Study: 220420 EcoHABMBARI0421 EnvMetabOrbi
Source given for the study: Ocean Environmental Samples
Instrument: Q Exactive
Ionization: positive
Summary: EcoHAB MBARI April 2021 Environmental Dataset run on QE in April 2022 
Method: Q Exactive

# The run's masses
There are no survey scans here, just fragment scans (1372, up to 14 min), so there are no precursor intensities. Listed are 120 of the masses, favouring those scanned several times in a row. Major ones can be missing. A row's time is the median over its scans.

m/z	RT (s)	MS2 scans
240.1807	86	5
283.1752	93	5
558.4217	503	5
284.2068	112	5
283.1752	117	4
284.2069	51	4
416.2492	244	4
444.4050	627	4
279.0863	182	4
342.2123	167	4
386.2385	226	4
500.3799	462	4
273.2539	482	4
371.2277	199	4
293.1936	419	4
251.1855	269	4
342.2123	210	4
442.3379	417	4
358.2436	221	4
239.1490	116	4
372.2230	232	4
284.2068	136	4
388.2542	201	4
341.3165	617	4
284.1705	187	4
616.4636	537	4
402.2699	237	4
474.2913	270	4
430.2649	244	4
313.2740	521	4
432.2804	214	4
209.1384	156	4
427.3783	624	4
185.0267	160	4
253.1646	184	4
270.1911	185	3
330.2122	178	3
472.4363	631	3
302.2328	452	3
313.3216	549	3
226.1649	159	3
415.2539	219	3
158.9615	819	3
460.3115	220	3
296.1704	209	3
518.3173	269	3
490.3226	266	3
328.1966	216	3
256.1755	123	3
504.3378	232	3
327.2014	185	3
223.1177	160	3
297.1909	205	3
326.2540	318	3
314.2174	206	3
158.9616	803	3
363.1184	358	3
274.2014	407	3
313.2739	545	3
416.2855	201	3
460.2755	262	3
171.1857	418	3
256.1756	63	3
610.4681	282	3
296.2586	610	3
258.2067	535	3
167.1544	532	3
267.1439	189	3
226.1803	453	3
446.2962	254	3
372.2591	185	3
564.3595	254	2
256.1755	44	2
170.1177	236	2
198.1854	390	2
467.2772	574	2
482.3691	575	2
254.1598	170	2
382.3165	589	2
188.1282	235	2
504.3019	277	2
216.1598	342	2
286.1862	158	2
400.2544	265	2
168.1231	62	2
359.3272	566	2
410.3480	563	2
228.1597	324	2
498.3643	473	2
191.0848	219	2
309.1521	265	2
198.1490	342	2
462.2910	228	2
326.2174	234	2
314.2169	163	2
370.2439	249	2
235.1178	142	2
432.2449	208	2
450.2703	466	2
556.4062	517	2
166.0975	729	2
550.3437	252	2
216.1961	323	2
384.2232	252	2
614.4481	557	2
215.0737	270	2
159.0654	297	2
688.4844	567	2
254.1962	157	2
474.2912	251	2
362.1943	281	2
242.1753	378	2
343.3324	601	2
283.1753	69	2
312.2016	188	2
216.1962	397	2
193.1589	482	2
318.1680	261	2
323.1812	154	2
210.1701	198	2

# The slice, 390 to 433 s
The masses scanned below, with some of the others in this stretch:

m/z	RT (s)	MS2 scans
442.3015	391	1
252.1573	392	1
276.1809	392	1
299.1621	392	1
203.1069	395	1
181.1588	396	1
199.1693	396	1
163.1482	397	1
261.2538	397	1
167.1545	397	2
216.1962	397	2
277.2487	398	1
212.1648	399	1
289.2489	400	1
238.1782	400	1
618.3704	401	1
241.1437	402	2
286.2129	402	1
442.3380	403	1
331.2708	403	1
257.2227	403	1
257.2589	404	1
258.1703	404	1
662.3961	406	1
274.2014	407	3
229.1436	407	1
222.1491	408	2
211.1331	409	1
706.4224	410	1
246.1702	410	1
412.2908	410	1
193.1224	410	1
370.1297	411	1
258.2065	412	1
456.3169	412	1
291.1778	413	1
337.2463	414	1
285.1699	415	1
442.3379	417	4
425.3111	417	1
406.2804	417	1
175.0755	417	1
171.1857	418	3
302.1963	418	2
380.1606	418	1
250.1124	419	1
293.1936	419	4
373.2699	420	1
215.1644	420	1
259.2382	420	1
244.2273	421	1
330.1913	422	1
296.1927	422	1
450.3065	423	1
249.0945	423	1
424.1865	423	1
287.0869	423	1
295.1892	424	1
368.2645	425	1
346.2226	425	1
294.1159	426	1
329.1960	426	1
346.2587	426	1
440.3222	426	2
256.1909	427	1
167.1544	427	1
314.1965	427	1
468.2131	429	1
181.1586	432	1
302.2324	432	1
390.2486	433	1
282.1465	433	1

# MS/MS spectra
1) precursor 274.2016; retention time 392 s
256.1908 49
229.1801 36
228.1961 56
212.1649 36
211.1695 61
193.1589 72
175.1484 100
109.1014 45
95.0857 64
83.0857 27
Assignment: The ion is C14H28NO4+. Confidence 1.00.
Fragment ions: 256.1908 C14H26NO3+ (H2O lost); 229.1801 C13H25O3+ (CH3NO lost); 228.1961 C13H26NO2+ (CH2O2 lost); 212.1649 C12H22NO2+ (C2H6O2 lost); 211.1695 C13H23O2+ (CH5NO2 lost); 193.1589 C13H21O+; 175.1484 C13H19+; 109.1014 C8H13+ (C6H15NO4 lost); 95.0857 C7H11+ (C7H17NO4 lost); 83.0857 C6H11+ (C8H17NO4 lost)

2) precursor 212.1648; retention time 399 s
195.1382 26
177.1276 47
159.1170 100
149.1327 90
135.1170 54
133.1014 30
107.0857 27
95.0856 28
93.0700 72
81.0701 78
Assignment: The ion is C12H22NO2+. Confidence 1.00.
Fragment ions: 195.1382 C12H19O2+ (NH3 lost); 177.1276 C12H17O+ (H2O + NH3 lost); 159.1170 C12H15+ (2 H2O + NH3 lost); 149.1327 C11H17+ (CH5NO2 lost); 135.1170 C10H15+ (C2H7NO2 lost); 133.1014 C10H13+; 107.0857 C8H11+ (C4H11NO2 lost); 95.0856 C7H11+ (C5H11NO2 lost); 93.0700 C7H9+ (C5H13NO2 lost); 81.0701 C6H9+ (C6H13NO2 lost)

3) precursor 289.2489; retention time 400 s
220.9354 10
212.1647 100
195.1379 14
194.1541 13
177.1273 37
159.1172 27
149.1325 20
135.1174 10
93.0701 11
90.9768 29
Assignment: Unknown.

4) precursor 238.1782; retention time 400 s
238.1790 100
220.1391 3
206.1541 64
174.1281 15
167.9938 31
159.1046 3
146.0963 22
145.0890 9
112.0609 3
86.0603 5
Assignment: The ion is C12H25NNaO2+. Another ion of the same compound would help confirm this.

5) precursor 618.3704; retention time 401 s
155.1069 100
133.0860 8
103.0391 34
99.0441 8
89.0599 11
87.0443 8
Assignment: Ion C27H56NO14+, likely [M+NH4]+ of C27H52O14; structure open. Confidence 0.97. Class: Carboxylic acids and derivatives.
Fragment ions: 155.1069 C9H15O2+; 133.0860 C6H13O3+; 103.0391 C4H7O3+; 99.0441 C5H7O2+; 89.0599 C4H9O2+; 87.0443 C4H7O2+

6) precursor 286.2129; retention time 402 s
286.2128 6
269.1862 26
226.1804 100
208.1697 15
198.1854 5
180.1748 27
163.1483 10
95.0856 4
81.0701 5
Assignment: The ion is C14H28N3O3+. Confidence 0.98.
Fragment ions: 286.2128 precursor; 269.1862 C14H25N2O3+ (NH3 lost); 226.1804 C13H24NO2+ (CH4N2O lost); 208.1697 C13H22NO+ (CH6N2O2 lost); 198.1854 C12H24NO+ (C2H4N2O2 lost); 180.1748 C12H22N+ (C2H6N2O3 lost); 163.1483 C12H19+ (C2H9N3O3 lost); 95.0856 C7H11+ (C7H17N3O3 lost); 81.0701 C6H9+

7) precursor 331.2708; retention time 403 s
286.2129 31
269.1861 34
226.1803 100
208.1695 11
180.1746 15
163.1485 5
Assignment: Precursor loses C2H7N to 286.2129. Fragments with one fitting formula: 163.1485 C12H19+. Ranked ion formulas (unconfirmed): C16H35N4O3+ 0.20.

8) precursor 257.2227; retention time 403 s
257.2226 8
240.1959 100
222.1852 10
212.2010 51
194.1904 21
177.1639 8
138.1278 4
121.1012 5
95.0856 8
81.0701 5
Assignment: Ion C14H29N2O2+, likely [M+H]+ of C14H28N2O2; structure open. Confidence 0.79.
Fragment ions: 257.2226 precursor; 240.1959 C14H26NO2+ (NH3 lost); 222.1852 C14H24NO+ (H2O + NH3 lost); 212.2010 C13H26NO+ (CH3NO lost); 194.1904 C13H24N+ (CH5NO2 lost); 177.1639 C13H21+; 138.1278 C9H16N+ (C5H13NO2 lost); 121.1012 C9H13+; 95.0856 C7H11+ (C7H18N2O2 lost); 81.0701 C6H9+ (C8H20N2O2 lost)
Ranked candidates: tetradecanediamide, NC(=O)CCCCCCCCCCCCC(N)=O as [M+H]+ 44%; 13-cyanotridecanoic acid, N#CCCCCCCCCCCCCC(=O)O as [M+NH4]+ 7%; not listed 49%

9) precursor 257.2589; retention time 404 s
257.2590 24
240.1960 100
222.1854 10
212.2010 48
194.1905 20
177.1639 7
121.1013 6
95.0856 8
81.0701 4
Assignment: The ion is C15H33N2O+. A better scan would help confirm this. Much of the strong signal is not assigned to this ion.

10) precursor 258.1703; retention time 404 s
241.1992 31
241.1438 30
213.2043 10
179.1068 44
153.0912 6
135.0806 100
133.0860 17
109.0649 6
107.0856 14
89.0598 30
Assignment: Tentatively 2-[2-[2-(3-methylphenoxy)ethoxy]ethoxy]ethanol, Cc1cccc(OCCOCCOCCO)c1 or a related isomer (C13H20O4, [M+NH4]+). Confidence 0.52.
Fragment ions: 241.1438 C13H21O4+ (NH3 lost); 179.1068 C11H15O2+; 153.0912 C9H13O2+ (C4H11NO2 lost); 135.0806 C9H11O+; 133.0860 C6H13O3+ (C7H11NO lost); 109.0649 C7H9O+ (C6H15NO3 lost); 107.0856 C8H11+ (C5H13NO4 lost); 89.0598 C4H9O2+ (C9H15NO2 lost)
Ranked candidates for C13H20O4 [M+NH4]+: 2-[2-[2-(3-methylphenoxy)ethoxy]ethoxy]ethanol, Cc1cccc(OCCOCCOCCO)c1 27%; 2-[2-[2-(4-methylphenoxy)ethoxy]ethoxy]ethanol, Cc1ccc(OCCOCCOCCO)cc1 10%; 2-[2-[2-(2-methylphenoxy)ethoxy]ethoxy]ethanol, Cc1ccccc1OCCOCCOCCO 4%; not listed 59%

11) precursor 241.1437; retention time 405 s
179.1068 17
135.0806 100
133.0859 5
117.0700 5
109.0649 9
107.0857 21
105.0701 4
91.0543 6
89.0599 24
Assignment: Elutes with scan 10, and together they fit one molecule, C13H20O4, as [M+NH4]+ there and [M+H]+ here. That would make the ion C13H21O4+.
Fragment ions: 179.1068 C11H15O2+ (C2H6O2 lost); 135.0806 C9H11O+ (C4H10O3 lost); 133.0859 C6H13O3+ (C7H8O lost); 117.0700 C9H9+; 109.0649 C7H9O+ (C6H12O3 lost); 107.0857 C8H11+ (C5H10O4 lost); 105.0701 C8H9+ (C5H12O4 lost); 91.0543 C7H7+ (C6H14O4 lost); 89.0599 C4H9O2+ (C9H12O2 lost)

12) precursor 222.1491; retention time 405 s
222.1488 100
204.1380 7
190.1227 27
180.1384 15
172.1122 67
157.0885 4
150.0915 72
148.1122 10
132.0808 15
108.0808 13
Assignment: The ion is C13H20NO2+. Confidence 0.99.
Fragment ions: 222.1488 precursor; 204.1380 C13H18NO+ (H2O lost); 190.1227 C12H16NO+ (CH4O lost); 180.1384 C11H18NO+ (C2H2O lost); 172.1122 C12H14N+; 150.0915 C9H12NO+ (C4H8O lost); 148.1122 C10H14N+ (C3H6O2 lost); 132.0808 C9H10N+ (C4H10O2 lost); 108.0808 C7H10N+ (C6H10O2 lost)

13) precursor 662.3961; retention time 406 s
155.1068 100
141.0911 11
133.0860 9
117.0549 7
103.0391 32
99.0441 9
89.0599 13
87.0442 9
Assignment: Ranked ion formulas (unconfirmed): C29H60NO15+ 0.87. Top candidate: [M+NH4]+ of C29H56O15. Assuming C29H60NO15+: assigned product ions: 155.1068 C9H15O2+, 141.0911 C8H13O2+, 133.0860 C6H13O3+, 117.0549 C5H9O3+, 103.0391 C4H7O3+, 99.0441 C5H7O2+, 89.0599 C4H9O2+, 87.0442 C4H7O2+.

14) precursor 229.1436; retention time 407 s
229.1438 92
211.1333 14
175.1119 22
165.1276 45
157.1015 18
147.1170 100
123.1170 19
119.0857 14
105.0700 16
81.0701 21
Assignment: [M+H]+ of C12H20O4. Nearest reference: FA 12:2;O2; the fit is partial. The places of the oxygens and of any double bond are not determined. (fatty acid).
Fragment ions: 229.1438 precursor; 175.1119 C12H15O+ (3 H2O lost); 165.1276 C11H17O+ (CH2O2 + H2O lost); 157.1015 C12H13+; 147.1170 C11H15+; 123.1170 C9H15+ (C3H6O4 lost); 119.0857 C9H11+; 105.0700 C8H9+; 81.0701 C6H9+ (C6H12O4 lost)

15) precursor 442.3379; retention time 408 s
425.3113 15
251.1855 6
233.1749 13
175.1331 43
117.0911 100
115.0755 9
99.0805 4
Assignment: [M+NH4]+ of C21H44O8, probably PPG (7), CC(O)COC(C)COC(C)COC(C)COC(C)COC(C)COC(C)CO. Confidence 0.76. Class: Organooxygen compounds.
Fragment ions: 425.3113 C21H45O8+ (NH3 lost); 251.1855 C12H27O5+ (C9H21NO3 lost); 233.1749 C12H25O4+; 175.1331 C9H19O3+; 117.0911 C6H13O2+; 115.0755 C6H11O2+; 99.0805 C6H11O+
Ranked candidates for C21H44O8 [M+NH4]+: PPG (7), CC(O)COC(C)COC(C)COC(C)COC(C)COC(C)COC(C)CO 76%; CC(O)COCC(C)OCC(C)OCC(C)OCC(C)OCC(C)OCC(C)O 4%; not listed 20%

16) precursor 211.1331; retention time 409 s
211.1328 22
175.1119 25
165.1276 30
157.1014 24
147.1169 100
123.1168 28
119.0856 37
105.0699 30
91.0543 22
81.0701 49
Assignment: Elutes with scan 14, and the two masses fit one molecule, C12H20O4, as [M+H]+ there and [M+H-H2O]+ here. The ion is then C12H19O3+.
Fragment ions: 211.1328 precursor; 175.1119 C12H15O+ (2 H2O lost); 165.1276 C11H17O+ (CH2O2 lost); 157.1014 C12H13+ (3 H2O lost); 147.1169 C11H15+ (CH2O2 + H2O lost); 123.1168 C9H15+ (C3H4O3 lost); 119.0856 C9H11+ (C3H8O3 lost); 105.0699 C8H9+ (C4H10O3 lost); 91.0543 C7H7+ (C5H12O3 lost); 81.0701 C6H9+ (C6H10O3 lost)

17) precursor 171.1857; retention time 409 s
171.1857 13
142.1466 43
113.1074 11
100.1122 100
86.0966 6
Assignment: Ion C10H23N2+, likely [M+H]+ of C10H22N2; structure open. Confidence 0.87.
Fragment ions: 171.1857 precursor; 113.1074 C6H13N2+ (C4H10 lost); 100.1122 C6H14N+ (C4H9N lost); 86.0966 C5H12N+ (C5H11N lost)
Ranked candidates for C10H22N2 [M+H]+: N,N,N',N'-tetraethylethene-1,2-diamine, CCN(C=CN(CC)CC)CC 13%; not listed 87%

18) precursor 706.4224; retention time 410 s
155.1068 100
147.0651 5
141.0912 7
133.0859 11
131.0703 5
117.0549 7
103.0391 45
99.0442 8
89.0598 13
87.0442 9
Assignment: Fragments with one fitting formula: 155.1068 C9H15O2+, 141.0912 C8H13O2+, 133.0859 C6H13O3+, 117.0549 C5H9O3+, 103.0391 C4H7O3+, 99.0442 C5H7O2+, 89.0598 C4H9O2+, 87.0442 C4H7O2+. Ranked ion formulas (unconfirmed): C31H64NO16+ 0.48.

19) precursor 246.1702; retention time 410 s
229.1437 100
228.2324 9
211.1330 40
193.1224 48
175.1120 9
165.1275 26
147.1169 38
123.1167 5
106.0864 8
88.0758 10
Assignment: Elutes with scan 14, and the two masses fit one molecule, C12H20O4, as [M+H]+ there and [M+NH4]+ here. Likely the lipid FA 12:2;O2 (C12H20O4, [M+NH4]+). Confidence 0.70.
Fragment ions: 229.1437 C12H21O4+ (NH3 lost); 211.1330 C12H19O3+ (H2O + NH3 lost); 193.1224 C12H17O2+ (2 H2O + NH3 lost); 175.1120 C12H15O+; 165.1275 C11H17O+; 147.1169 C11H15+; 123.1167 C9H15+ (C3H9NO4 lost)

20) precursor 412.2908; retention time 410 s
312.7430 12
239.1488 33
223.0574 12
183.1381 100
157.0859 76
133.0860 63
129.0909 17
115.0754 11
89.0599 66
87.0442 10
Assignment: Ion C19H42NO8+, likely [M+NH4]+ of C19H38O8; structure open. Confidence 0.92.
Fragment ions: 239.1488 C10H23O6+ (C9H19NO2 lost); 183.1381 C11H19O2+; 157.0859 C8H13O3+; 133.0860 C6H13O3+; 129.0909 C7H13O2+; 115.0754 C6H11O2+; 89.0599 C4H9O2+; 87.0442 C4H7O2+

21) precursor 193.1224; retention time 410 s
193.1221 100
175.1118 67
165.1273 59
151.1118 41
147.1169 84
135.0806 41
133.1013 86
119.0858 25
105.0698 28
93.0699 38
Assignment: Elutes with scan 19, and together they fit one molecule, C12H20O4, as [M+NH4]+ there and [M+H-2H2O]+ here. The ion is then C12H17O2+.
Fragment ions: 193.1221 precursor; 175.1118 C12H15O+ (H2O lost); 165.1273 C11H17O+ (CO lost); 151.1118 C10H15O+ (C2H2O lost); 147.1169 C11H15+ (CH2O2 lost); 135.0806 C9H11O+ (C3H6O lost); 133.1013 C10H13+ (C2H4O2 lost); 119.0858 C9H11+ (C3H6O2 lost); 105.0698 C8H9+ (C4H8O2 lost); 93.0699 C7H9+ (C5H8O2 lost)

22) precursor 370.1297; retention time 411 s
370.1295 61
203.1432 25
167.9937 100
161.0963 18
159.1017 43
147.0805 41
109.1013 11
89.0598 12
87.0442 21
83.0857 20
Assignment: Fragments with one fitting formula: 159.1017 C8H15O3+, 109.1013 C8H13+, 89.0598 C4H9O2+, 87.0442 C4H7O2+, 83.0857 C6H11+.

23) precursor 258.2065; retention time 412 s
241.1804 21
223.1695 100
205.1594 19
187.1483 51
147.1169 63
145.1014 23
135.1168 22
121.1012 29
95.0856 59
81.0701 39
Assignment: Ion C14H28NO3+, likely [M+NH4]+ of C14H24O3; structure open. Confidence 0.97.
Fragment ions: 241.1804 C14H25O3+ (NH3 lost); 223.1695 C14H23O2+ (H2O + NH3 lost); 205.1594 C14H21O+ (2 H2O + NH3 lost); 187.1483 C14H19+; 147.1169 C11H15+; 145.1014 C11H13+; 135.1168 C10H15+; 121.1012 C9H13+; 95.0856 C7H11+ (C7H17NO3 lost); 81.0701 C6H9+ (C8H19NO3 lost)

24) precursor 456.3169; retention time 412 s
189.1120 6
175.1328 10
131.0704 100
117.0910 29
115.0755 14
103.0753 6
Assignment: Ion C21H46NO9+, likely [M+NH4]+ of C21H42O9; structure open. Confidence 0.98. Class: Organooxygen compounds.
Fragment ions: 189.1120 C9H17O4+; 175.1328 C9H19O3+; 131.0704 C6H11O3+; 117.0910 C6H13O2+; 115.0755 C6H11O2+; 103.0753 C5H11O2+
Ranked candidates for C21H42O9 [M+NH4]+: CC(O)COC(C)COC(C)COC(C)COC(C)COC(C)COC(C)C(=O)O (in silico) 19%; CC(O)COC(C)COC(C)COC(C)COC(C)COC(C)COCCC(=O)O 8%; not listed 73%

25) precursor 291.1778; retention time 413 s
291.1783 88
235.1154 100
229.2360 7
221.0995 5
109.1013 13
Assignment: Best ion formula, uncertain: C18H27OS+. Confidence 0.60.
Fragment ions: 291.1783 precursor; 235.1154 C14H19OS+ (C4H8 lost); 221.0995 C13H17OS+ (C5H10 lost); 109.1013 C8H13+ (C10H14OS lost)

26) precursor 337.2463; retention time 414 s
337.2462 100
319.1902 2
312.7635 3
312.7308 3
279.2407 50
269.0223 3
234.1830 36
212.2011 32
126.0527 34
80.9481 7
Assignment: [M+Na]+ of C17H34N2O3, probably 2-[3-(decanoylamino)propyl-dimethylazaniumyl]acetate, CCCCCCCCCC(=O)NCCC[N+](C)(C)CC(=O)[O-]. Confidence 0.71.
Fragment ions: 337.2462 precursor; 279.2407 C15H32N2NaO+ from *[N+](C)(C)CCCNC(=O)CCCCCCCCC; 234.1830 C13H25NNaO+ (C4H9NO2 lost); 212.2011 C13H26NO+ from *CCCNC(=O)CCCCCCCCC; 126.0527 C4H9NNaO2+
Ranked candidates for C17H34N2O3 [M+Na]+: 2-[3-(decanoylamino)propyl-dimethylazaniumyl]acetate, CCCCCCCCCC(=O)NCCC[N+](C)(C)CC(=O)[O-] 71%; not listed 29%

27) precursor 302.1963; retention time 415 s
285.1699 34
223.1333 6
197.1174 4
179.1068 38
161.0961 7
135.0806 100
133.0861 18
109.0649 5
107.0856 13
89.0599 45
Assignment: Ion C15H28NO5+, likely [M+NH4]+ of C15H24O5; structure open. Confidence 0.99.
Fragment ions: 285.1699 C15H25O5+ (NH3 lost); 223.1333 C13H19O3+; 197.1174 C11H17O3+ (C4H11NO2 lost); 161.0961 C11H13O+; 135.0806 C9H11O+; 133.0861 C6H13O3+ (C9H15NO2 lost); 109.0649 C7H9O+ (C8H19NO4 lost); 107.0856 C8H11+ (C7H17NO5 lost); 89.0599 C4H9O2+
Ranked candidates for C15H24O5 [M+NH4]+: 2-[2-[2-[2-(3-methylphenoxy)ethoxy]ethoxy]ethoxy]ethanol, Cc1cccc(OCCOCCOCCOCCO)c1 13%; 2-[2-[2-[2-(4-methylphenoxy)ethoxy]ethoxy]ethoxy]ethanol, Cc1ccc(OCCOCCOCCOCCO)cc1 11%; CC1=CC2OCCOCCOCCOCCOC2C=C1 10%; not listed 66%

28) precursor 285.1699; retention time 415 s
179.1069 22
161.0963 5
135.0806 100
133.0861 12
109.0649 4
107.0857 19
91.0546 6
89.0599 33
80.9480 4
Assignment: Appears at about the same time as scan 27, and together they fit one molecule, C15H24O5, as [M+NH4]+ there and [M+H]+ here. So this ion is probably C15H25O5+.
Fragment ions: 179.1069 C11H15O2+ (C4H10O3 lost); 135.0806 C9H11O+ (C6H14O4 lost); 133.0861 C6H13O3+ (C9H12O2 lost); 109.0649 C7H9O+ (C8H16O4 lost); 107.0857 C8H11+ (C7H14O5 lost); 91.0546 C7H7+ (C8H18O5 lost); 89.0599 C4H9O2+ (C11H16O3 lost)
Ranked candidates for C15H24O5 [M+H]+: CC1=CC2OCCOCCOCCOCCOC2C=C1 14%; 2-[2-[2-[2-(3-methylphenoxy)ethoxy]ethoxy]ethoxy]ethanol, Cc1cccc(OCCOCCOCCOCCO)c1 11%; 2-[2-[2-[2-(4-methylphenoxy)ethoxy]ethoxy]ethoxy]ethanol, Cc1ccc(OCCOCCOCCOCCO)cc1 11%; not listed 64%

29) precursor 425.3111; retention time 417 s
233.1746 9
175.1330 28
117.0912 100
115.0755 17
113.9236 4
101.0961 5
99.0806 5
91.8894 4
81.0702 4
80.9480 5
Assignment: Elutes with scan 15, and together they fit one molecule, C21H44O8, as [M+NH4]+ there and [M+H]+ here. That would make the ion C21H45O8+.
Fragment ions: 233.1746 C12H25O4+ (C9H20O4 lost); 175.1330 C9H19O3+; 117.0912 C6H13O2+; 115.0755 C6H11O2+; 101.0961 C6H13O+; 99.0806 C6H11O+; 81.0702 C6H9+

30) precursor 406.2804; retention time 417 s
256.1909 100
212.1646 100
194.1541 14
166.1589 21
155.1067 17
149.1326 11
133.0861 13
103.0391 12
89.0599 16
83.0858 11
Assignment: The ion is best explained as C20H40NO7+.
Fragment ions: 256.1909 C14H26NO3+ (C6H14O4 lost); 212.1646 C12H22NO2+ (C8H18O5 lost); 194.1541 C12H20NO+; 166.1589 C11H20N+; 155.1067 C9H15O2+; 149.1326 C11H17+; 133.0861 C6H13O3+; 103.0391 C4H7O3+; 89.0599 C4H9O2+; 83.0858 C6H11+

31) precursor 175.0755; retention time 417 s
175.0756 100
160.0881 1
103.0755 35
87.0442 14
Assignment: Best ion formula, uncertain: C11H11O2+.

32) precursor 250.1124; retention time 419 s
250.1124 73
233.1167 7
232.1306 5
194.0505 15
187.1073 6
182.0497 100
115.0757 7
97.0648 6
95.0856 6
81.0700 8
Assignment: [M+H]+ of C11H15N5S, probably N-(3-methylbut-2-enyl)-2-methylsulfanyl-7H-purin-6-amine, CSc1nc(NCC=C(C)C)c2[nH]cnc2n1. Confidence 0.71. Class: Imidazopyrimidines. A better scan would help confirm this.
Fragment ions: 250.1124 precursor; 194.0505 C7H8N5S+ from *CNc1nc(SC)nc2nc[nH]c12; 182.0497 C6H8N5S+ from *Nc1nc(SC)nc2nc[nH]c12; 95.0856 C7H11+ (C4H5N5S lost); 81.0700 C6H9+ (C5H7N5S lost)
Ranked candidates for C11H15N5S [M+H]+: N-(3-methylbut-2-enyl)-2-methylsulfanyl-7H-purin-6-amine, CSc1nc(NCC=C(C)C)c2[nH]cnc2n1 71%; not listed 29%

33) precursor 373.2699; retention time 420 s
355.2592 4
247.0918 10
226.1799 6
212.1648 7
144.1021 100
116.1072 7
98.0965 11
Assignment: Ion C19H37N2O5+, likely [M+H]+ of C19H36N2O5; structure open. Confidence 0.73.
Fragment ions: 355.2592 C19H35N2O4+ (H2O lost); 226.1799 C13H24NO2+ (C6H13NO3 lost); 212.1648 C12H22NO2+ (C7H15NO3 lost); 144.1021 C7H14NO2+; 116.1072 C6H14NO+; 98.0965 C6H12N+
Ranked candidates for C19H36N2O5 [M+H]+: NCCCCCC(NC(=O)CCCCCCCCCCC(=O)O)C(=O)O (in silico) 10%; not listed 90%

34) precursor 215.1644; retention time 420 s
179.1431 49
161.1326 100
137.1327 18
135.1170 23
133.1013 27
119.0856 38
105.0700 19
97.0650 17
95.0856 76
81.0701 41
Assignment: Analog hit: 3-hydroxylauric acid | CCCCCCCCCC(O)CC(=O)O | [M+H]+ | delta -2.0157 | -H2. Ion C12H23O3+, neutral C12H22O3. Probably two fewer hydrogens (one more ring or double bond); the site is not known. The scaffold is a hypothesis.
Fragment ions: 179.1431 C12H19O+ (2 H2O lost); 161.1326 C12H17+ (3 H2O lost); 137.1327 C10H17+ (C2H6O3 lost); 135.1170 C10H15+; 133.1013 C10H13+; 119.0856 C9H11+; 105.0700 C8H9+; 97.0650 C6H9O+ (C6H14O2 lost); 95.0856 C7H11+ (C5H12O3 lost); 81.0701 C6H9+ (C6H14O3 lost)

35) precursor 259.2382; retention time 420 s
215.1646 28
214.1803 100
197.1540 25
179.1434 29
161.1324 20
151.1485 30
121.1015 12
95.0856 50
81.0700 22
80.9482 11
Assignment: Precursor loses C2H7N to 214.1803. Fragments with one fitting formula: 151.1485 C11H19+, 95.0856 C7H11+, 81.0700 C6H9+. Ranked ion formulas (unconfirmed): C14H31N2O2+ 0.13.

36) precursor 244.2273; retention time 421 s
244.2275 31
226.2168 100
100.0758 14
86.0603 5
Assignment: Ion C14H30NO2+, likely [M+H]+ of C14H29NO2; structure open. Confidence 0.95.
Fragment ions: 244.2275 precursor; 226.2168 C14H28NO+ (H2O lost); 100.0758 C5H10NO+ (C9H20O lost); 86.0603 C4H8NO+ (C10H22O lost)

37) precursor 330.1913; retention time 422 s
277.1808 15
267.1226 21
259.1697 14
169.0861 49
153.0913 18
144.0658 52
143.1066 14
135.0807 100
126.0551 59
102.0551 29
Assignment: The ion is C16H28NO6+. Confidence 0.97.
Fragment ions: 267.1226 C14H19O5+; 169.0861 C9H13O3+ (C7H15NO3 lost); 153.0913 C9H13O2+ (C7H15NO4 lost); 143.1066 C8H15O2+ (C8H13NO4 lost); 135.0807 C9H11O+ (C7H17NO5 lost)

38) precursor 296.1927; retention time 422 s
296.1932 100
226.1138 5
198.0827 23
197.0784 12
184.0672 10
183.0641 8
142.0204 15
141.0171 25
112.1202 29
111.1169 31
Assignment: Fragments with one fitting formula: 111.1169 C8H15+.

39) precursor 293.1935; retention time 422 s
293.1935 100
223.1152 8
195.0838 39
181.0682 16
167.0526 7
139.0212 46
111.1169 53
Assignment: The ion is C18H29OS+. Confidence 0.99.
Fragment ions: 293.1935 precursor; 223.1152 C13H19OS+ (C5H10 lost); 195.0838 C11H15OS+ (C7H14 lost); 181.0682 C10H13OS+ (C8H16 lost); 167.0526 C9H11OS+ (C9H18 lost); 139.0212 C7H7OS+ (C11H22 lost); 111.1169 C8H15+ (C10H14OS lost)

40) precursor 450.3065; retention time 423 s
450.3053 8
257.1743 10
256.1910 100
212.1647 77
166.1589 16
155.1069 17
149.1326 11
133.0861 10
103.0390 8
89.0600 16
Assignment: Precursor ion composition C22H44NO8+; no structure assigned.
Fragment ions: 450.3053 precursor; 257.1743 C14H25O4+ (C8H19NO4 lost); 256.1910 C14H26NO3+ (C8H18O5 lost); 212.1647 C12H22NO2+; 166.1589 C11H20N+; 155.1069 C9H15O2+; 149.1326 C11H17+; 133.0861 C6H13O3+; 103.0390 C4H7O3+; 89.0600 C4H9O2+

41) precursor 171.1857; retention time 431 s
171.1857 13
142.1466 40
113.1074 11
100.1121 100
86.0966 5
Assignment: Ion C10H23N2+, likely [M+H]+ of C10H22N2; structure open. Confidence 0.87.
Fragment ions: 171.1857 precursor; 113.1074 C6H13N2+ (C4H10 lost); 100.1121 C6H14N+ (C4H9N lost); 86.0966 C5H12N+ (C5H11N lost)
Ranked candidates for C10H22N2 [M+H]+: N,N,N',N'-tetraethylethene-1,2-diamine, CCN(C=CN(CC)CC)CC 13%; not listed 87%

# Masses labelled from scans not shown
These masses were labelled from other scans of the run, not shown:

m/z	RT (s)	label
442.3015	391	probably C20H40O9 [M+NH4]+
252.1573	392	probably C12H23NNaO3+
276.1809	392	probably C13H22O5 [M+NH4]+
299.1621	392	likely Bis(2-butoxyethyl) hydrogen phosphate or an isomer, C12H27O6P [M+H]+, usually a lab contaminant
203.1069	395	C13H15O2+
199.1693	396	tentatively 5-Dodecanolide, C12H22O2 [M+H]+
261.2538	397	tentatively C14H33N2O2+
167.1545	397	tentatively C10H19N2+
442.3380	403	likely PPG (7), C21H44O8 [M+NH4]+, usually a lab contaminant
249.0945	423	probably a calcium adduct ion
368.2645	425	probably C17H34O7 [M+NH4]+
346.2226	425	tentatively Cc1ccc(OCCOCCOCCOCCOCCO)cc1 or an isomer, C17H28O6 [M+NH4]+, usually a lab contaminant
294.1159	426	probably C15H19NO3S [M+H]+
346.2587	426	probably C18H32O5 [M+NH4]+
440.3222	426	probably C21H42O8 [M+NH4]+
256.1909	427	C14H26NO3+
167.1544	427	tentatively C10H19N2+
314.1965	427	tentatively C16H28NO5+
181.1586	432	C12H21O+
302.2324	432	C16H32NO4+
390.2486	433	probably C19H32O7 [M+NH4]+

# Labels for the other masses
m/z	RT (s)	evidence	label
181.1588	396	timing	probably [M+H-H2O]+ of the molecule that gives 199.1693 (tentatively 5-Dodecanolide)
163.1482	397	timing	probably [M+H-2H2O]+ of the molecule that gives 199.1693 (tentatively 5-Dodecanolide)
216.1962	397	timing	probably [M+NH4]+ of the molecule that gives 199.1693 (tentatively 5-Dodecanolide)
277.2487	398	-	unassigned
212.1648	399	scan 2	C12H22NO2+
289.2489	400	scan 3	unassigned
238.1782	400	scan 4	probably C12H25NNaO2+
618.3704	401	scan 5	probably C27H52O14 [M+NH4]+
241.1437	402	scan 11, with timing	probably [M+H]+ of the molecule that gives 258.1703 (C13H20O4), usually a lab contaminant
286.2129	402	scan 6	C14H28N3O3+
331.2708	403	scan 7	unassigned
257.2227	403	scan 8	probably C14H28N2O2 [M+H]+
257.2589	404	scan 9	probably C15H33N2O+ (the spectrum may be mixed)
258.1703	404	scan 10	tentatively 2-[2-[2-(3-methylphenoxy)ethoxy]ethoxy]ethanol or an isomer, C13H20O4 [M+NH4]+, usually a lab contaminant
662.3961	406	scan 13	unassigned
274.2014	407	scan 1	C14H28NO4+
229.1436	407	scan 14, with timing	probably [M+H]+ of the molecule that gives 246.1702 (likely FA 12:2;O2)
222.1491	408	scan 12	C13H20NO2+
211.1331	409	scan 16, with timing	probably [M+H-H2O]+ of the molecule that gives 246.1702 (likely FA 12:2;O2)
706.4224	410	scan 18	unassigned
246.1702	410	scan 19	likely FA 12:2;O2, C12H20O4 [M+NH4]+
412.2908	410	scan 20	probably C19H38O8 [M+NH4]+
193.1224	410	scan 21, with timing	probably [M+H-2H2O]+ of the molecule that gives 246.1702 (likely FA 12:2;O2)
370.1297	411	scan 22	unassigned
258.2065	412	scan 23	probably C14H24O3 [M+NH4]+
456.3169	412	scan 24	probably C21H42O9 [M+NH4]+
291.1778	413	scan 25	tentatively C18H27OS+
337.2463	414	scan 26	likely 2-[3-(decanoylamino)propyl-dimethylazaniumyl]acetate, C17H34N2O3 [M+Na]+, usually a lab contaminant
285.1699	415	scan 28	probably C15H24O5 [M+H]+
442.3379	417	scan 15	likely PPG (7), C21H44O8 [M+NH4]+, usually a lab contaminant
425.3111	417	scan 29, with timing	probably [M+H]+ of the molecule that gives 442.3379 (likely PPG (7)), usually a lab contaminant
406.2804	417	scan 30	C20H40NO7+
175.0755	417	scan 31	tentatively C11H11O2+
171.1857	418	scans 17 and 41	probably C10H22N2 [M+H]+
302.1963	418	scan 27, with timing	probably [M+NH4]+ of the molecule that gives 285.1699 (C15H24O5)
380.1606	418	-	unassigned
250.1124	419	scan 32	likely N-(3-methylbut-2-enyl)-2-methylsulfanyl-7H-purin-6-amine, C11H15N5S [M+H]+
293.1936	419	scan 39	C18H29OS+
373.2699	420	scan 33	probably C19H36N2O5 [M+H]+
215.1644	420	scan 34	probably C12H22O3 [M+H]+
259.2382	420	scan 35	unassigned
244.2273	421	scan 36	probably C14H29NO2 [M+H]+
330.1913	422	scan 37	C16H28NO6+
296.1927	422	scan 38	unassigned
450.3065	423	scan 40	C22H44NO8+
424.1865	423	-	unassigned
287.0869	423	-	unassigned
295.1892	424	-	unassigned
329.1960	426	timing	probably [M+H]+ of the molecule that gives 346.2226 (tentatively Cc1ccc(OCCOCCOCCOCCOCCO)cc1 or an isomer), usually a lab contaminant
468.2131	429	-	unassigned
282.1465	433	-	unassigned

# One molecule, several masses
- At 396 s, 4 masses probably come from one molecule, tentatively 5-Dodecanolide (C12H22O2): 199.1693 [M+H]+, 216.1962 [M+NH4]+, 181.1588 [M+H-H2O]+ and 163.1482 [M+H-2H2O]+.
- At 404 s, 2 masses probably come from one molecule, tentatively 2-[2-[2-(3-methylphenoxy)ethoxy]ethoxy]ethanol or an isomer (C13H20O4), usually a lab contaminant: 258.1703 [M+NH4]+ and 241.1437 [M+H]+.
- At 410 s, 4 masses probably come from one molecule, likely FA 12:2;O2 (C12H20O4): 246.1702 [M+NH4]+, 229.1436 [M+H]+, 211.1331 [M+H-H2O]+ and 193.1224 [M+H-2H2O]+.
- At 415 s, 2 masses probably come from one molecule, C15H24O5: 285.1699 [M+H]+ and 302.1963 [M+NH4]+.
- At 417 s, 2 masses probably come from one molecule, likely PPG (7) (C21H44O8), usually a lab contaminant: 442.3379 [M+NH4]+ and 425.3111 [M+H]+.
- At 425 s, 2 masses probably come from one molecule, tentatively Cc1ccc(OCCOCCOCCOCCOCCO)cc1 or an isomer (C17H28O6), usually a lab contaminant: 346.2226 [M+NH4]+ and 329.1960 [M+H]+.